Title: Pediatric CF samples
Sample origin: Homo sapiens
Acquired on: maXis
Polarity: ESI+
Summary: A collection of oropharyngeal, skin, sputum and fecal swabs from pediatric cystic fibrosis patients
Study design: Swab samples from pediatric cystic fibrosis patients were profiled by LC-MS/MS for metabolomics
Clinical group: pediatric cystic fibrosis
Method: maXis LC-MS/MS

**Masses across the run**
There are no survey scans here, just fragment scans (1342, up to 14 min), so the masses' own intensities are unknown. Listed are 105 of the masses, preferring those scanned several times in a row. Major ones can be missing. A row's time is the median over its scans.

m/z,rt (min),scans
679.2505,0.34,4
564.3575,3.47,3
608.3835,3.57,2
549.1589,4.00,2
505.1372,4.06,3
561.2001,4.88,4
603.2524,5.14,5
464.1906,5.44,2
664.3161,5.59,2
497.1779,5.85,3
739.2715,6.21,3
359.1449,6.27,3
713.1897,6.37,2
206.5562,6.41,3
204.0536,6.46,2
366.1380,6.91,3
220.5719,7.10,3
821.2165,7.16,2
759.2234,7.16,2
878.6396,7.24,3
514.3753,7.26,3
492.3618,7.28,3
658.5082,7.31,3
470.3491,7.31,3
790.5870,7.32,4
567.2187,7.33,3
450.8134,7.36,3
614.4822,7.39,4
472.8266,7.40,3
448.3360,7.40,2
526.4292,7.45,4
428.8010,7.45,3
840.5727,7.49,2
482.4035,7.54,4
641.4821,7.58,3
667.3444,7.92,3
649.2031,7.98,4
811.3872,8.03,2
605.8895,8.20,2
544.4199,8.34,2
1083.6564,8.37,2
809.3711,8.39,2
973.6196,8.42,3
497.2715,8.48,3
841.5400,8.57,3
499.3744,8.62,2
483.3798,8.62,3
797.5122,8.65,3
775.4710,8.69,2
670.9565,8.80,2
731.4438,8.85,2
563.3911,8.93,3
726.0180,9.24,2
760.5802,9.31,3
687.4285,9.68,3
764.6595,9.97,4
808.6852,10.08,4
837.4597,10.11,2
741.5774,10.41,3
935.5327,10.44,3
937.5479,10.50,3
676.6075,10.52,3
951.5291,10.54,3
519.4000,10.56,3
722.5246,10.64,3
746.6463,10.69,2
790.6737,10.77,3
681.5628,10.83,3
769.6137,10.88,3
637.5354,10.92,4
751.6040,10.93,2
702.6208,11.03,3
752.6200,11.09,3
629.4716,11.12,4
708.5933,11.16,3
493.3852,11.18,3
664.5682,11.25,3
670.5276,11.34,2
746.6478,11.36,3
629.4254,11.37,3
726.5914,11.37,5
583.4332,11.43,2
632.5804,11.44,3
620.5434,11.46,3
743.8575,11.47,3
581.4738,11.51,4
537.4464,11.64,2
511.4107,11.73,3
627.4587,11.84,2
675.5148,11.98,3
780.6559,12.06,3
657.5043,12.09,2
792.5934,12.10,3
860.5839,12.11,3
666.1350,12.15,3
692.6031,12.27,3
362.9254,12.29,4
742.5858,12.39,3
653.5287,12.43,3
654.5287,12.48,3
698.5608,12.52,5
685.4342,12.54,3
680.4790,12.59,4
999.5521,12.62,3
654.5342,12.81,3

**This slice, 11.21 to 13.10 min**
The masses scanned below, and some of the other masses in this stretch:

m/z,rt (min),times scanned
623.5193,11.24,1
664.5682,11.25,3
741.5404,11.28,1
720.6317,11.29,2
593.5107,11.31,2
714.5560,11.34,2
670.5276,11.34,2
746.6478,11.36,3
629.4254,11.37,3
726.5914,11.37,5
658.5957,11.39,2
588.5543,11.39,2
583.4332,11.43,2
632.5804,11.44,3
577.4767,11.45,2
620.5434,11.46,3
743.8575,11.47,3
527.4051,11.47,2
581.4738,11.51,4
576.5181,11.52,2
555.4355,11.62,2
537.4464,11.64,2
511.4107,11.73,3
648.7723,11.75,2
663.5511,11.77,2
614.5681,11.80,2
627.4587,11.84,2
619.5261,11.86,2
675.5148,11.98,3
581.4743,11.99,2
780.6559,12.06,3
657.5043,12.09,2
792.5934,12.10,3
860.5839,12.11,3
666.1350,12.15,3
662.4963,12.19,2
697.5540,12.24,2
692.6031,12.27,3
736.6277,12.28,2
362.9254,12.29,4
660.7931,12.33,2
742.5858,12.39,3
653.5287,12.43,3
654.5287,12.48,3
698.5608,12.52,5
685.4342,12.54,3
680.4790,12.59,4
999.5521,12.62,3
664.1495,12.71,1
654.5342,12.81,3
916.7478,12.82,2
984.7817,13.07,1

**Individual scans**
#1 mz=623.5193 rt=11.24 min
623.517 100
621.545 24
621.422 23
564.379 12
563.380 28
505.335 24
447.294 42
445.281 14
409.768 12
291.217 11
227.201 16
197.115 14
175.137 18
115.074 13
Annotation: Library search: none. Formula: undetermined.

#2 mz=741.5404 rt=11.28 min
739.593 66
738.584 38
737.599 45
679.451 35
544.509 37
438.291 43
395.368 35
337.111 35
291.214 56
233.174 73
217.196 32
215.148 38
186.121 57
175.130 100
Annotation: Ion formula probably C42H78O8P+. Another ion of the same compound would help confirm this.

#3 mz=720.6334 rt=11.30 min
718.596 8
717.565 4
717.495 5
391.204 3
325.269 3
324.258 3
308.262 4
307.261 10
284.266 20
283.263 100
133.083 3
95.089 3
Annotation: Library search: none. Ranked ion formulas (unconfirmed): C41H86NO8+ 0.24.

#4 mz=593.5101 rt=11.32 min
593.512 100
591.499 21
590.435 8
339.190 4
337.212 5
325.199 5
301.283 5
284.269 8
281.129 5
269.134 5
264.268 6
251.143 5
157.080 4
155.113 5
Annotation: Ion formula probably C35H70NaO5+. Another ion of the same compound would help confirm this.

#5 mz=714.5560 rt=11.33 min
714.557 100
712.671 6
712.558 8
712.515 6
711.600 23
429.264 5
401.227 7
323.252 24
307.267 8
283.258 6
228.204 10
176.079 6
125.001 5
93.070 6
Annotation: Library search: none. Formula: undetermined. Fragments with one fitting formula: 93.070 C7H9+.

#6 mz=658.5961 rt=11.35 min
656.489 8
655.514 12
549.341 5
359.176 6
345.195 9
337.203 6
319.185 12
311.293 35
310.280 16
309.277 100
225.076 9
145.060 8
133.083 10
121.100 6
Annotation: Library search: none. Ranked ion formulas (unconfirmed): C39H80NO6+ 0.61. Top candidate: [M+NH4]+ of C39H76O6. Under C39H80NO6+: fragments: 311.293 C20H39O2+, 309.277 C20H37O2+, 121.100 C9H13+.

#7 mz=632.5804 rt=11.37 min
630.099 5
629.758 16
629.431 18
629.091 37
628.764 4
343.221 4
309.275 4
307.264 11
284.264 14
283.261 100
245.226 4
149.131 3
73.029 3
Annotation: Ion formula probably C37H78NO6+.
Fragment ions:
- 307.264 C20H35O2+
- 283.261 C18H35O2+
- 245.226 C18H29+
Chance of each structure for C37H74O6 [M+NH4]+:
- 0.49 CCCCCCCCCCCCCCCC(=O)OCCOCCOCCOCCOCCCCCCCCCCCCC
- 0.51 not listed

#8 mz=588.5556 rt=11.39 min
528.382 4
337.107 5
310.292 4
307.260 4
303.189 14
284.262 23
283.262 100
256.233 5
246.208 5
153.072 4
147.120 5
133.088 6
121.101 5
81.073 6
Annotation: Ion C35H74NO5+, likely [M+NH4]+ of C35H70O5; structure open.
Fragment ions:
- 283.262 C18H35O2+
- 121.101 C9H13+
Chance of each structure for C35H70O5 [M+NH4]+:
- 0.52 2-[2-(2-tridecoxyethoxy)ethoxy]ethyl hexadecanoate, CCCCCCCCCCCCCCCC(=O)OCCOCCOCCOCCCCCCCCCCCCC
- 0.48 not listed

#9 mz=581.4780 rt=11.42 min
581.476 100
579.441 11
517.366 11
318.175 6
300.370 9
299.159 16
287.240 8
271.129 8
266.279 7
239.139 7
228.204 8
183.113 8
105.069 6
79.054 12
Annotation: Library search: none. Formula: undetermined. Fragments with one fitting formula: 105.069 C8H9+, 79.054 C6H7+.

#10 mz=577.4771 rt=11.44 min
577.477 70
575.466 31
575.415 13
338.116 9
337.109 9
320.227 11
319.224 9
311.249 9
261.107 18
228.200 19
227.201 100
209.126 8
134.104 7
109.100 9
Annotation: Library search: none. Formula: undetermined. Fragments with one fitting formula: 109.100 C8H13+.

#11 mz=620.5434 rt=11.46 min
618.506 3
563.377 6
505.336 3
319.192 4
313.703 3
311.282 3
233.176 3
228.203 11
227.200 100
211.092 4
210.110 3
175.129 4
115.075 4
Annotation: [M+NH4]+ of C35H70O7; a weak lead is CCCCCCCCCCCCCOCCOCCOCCOCCOCCOC(=O)CCCCCCCCCCC or something close to it.
Fragment ions:
- 227.200 C14H27O2+
- 115.075 C6H11O2+

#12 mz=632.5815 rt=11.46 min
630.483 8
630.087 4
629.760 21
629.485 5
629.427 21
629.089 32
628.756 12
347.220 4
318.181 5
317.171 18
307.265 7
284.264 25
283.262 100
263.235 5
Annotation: Ion formula probably C37H78NO6+. Some main peaks are unassigned, so the spectrum may be mixed.

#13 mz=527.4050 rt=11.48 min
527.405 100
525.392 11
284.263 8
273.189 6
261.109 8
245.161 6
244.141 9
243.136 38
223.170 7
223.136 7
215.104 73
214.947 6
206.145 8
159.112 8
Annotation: Ion formula probably C32H56NaO4+. Another ion of the same compound would help confirm this.
Fragment ions:
- 527.405 C32H56NaO4+ (precursor)
- 261.109 C13H18NaO4+
- 243.136 C14H20NaO2+
- 223.170 C14H23O2+
- 215.104 C12H16NaO2+

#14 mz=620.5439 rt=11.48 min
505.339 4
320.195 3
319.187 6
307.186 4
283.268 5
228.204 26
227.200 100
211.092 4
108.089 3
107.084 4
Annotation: [M+NH4]+ of C35H70O7; a weak lead is CCCCCCCCCCCCCOCCOCCOCCOCCOCCOC(=O)CCCCCCCCCCC or something close to it.
Fragment ions:
- 227.200 C14H27O2+

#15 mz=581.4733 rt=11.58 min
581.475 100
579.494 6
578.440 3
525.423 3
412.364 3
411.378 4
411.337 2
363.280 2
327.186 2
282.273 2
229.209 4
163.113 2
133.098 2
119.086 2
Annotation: Ion formula probably C33H66NaO6+. Another ion of the same compound would help confirm this.

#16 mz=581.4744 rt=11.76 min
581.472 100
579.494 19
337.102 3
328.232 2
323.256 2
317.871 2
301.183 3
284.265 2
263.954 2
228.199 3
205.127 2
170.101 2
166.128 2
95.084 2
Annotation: Ion formula probably C33H66NaO6+. Another ion of the same compound would help confirm this.

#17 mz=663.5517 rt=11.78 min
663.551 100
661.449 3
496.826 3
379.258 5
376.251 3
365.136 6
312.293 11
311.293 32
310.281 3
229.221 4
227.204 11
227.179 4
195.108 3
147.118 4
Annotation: Ion formula probably C41H75O6+. A better scan would help confirm this.

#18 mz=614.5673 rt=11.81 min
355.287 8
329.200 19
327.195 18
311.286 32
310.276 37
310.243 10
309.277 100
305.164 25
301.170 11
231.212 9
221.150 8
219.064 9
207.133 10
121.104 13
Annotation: Ion formula probably C37H76NO5+. A better scan would help confirm this.

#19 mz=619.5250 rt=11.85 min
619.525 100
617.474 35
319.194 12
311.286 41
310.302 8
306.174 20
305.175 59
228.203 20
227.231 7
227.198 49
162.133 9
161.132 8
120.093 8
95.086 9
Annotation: Ion formula probably C37H72NaO5+. Another ion of the same compound would help confirm this.

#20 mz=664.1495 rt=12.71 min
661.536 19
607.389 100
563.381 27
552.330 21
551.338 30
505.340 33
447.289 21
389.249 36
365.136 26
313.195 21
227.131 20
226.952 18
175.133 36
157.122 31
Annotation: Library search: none. Formula: undetermined. Fragments with one fitting formula: 157.122 C9H17O2+.

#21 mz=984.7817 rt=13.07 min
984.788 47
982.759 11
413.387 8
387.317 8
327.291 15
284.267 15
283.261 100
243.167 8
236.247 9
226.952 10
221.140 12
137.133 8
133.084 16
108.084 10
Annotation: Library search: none. Formula: undetermined. Fragments with one fitting formula: 137.133 C10H17+.

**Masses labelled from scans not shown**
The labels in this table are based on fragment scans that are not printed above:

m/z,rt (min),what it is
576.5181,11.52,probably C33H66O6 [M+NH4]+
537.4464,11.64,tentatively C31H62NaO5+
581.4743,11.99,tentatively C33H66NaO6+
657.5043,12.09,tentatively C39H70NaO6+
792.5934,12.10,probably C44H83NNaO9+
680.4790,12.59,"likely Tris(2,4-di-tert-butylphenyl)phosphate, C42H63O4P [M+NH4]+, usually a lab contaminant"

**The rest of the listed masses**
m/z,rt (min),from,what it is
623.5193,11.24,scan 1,no label
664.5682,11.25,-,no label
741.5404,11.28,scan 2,tentatively C42H78O8P+
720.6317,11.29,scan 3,no label
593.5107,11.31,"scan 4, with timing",probably [M+Na]+ of the molecule that gives 588.5543 (C35H70O5)
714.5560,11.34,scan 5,no label
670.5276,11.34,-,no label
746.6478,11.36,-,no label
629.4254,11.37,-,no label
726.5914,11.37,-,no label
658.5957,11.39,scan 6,no label
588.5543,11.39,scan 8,probably C35H70O5 [M+NH4]+
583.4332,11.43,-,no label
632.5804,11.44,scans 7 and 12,tentatively C37H78NO6+
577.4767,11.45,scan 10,no label
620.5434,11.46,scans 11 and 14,"tentatively CCCCCCCCCCCCCOCCOCCOCCOCCOCCOC(=O)CCCCCCCCCCC or an isomer, C35H70O7 [M+NH4]+, usually a lab contaminant"
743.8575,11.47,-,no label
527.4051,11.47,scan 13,tentatively C32H56NaO4+
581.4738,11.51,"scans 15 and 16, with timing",probably [M+Na]+ of the molecule that gives 576.5181 (C33H66O6)
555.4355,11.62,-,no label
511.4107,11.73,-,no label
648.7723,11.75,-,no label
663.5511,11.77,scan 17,tentatively C41H75O6+
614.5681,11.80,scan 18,tentatively C37H76NO5+
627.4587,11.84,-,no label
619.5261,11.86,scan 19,tentatively C37H72NaO5+
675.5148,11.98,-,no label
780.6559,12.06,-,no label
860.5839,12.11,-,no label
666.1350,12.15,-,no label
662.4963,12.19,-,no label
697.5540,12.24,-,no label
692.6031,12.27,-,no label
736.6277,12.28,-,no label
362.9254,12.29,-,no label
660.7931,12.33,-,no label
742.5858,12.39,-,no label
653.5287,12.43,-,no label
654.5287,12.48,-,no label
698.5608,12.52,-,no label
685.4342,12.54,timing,"probably [M+Na]+ of the molecule that gives 680.4790 (likely Tris(2,4-di-tert-butylphenyl)phosphate), usually a lab contaminant"
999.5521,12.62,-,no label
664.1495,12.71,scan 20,no label
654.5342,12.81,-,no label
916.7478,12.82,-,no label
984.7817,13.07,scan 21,no label

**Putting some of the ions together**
- At 11.39 min, 2 masses probably come from one molecule, C35H70O5: 588.5543 [M+NH4]+ and 593.5107 [M+Na]+.
- At 11.52 min, 2 masses probably come from one molecule, C33H66O6: 576.5181 [M+NH4]+ and 581.4738 [M+Na]+.
- At 12.59 min, 2 masses probably come from one molecule, likely Tris(2,4-di-tert-butylphenyl)phosphate (C42H63O4P), usually a lab contaminant: 680.4790 [M+NH4]+ and 685.4342 [M+Na]+.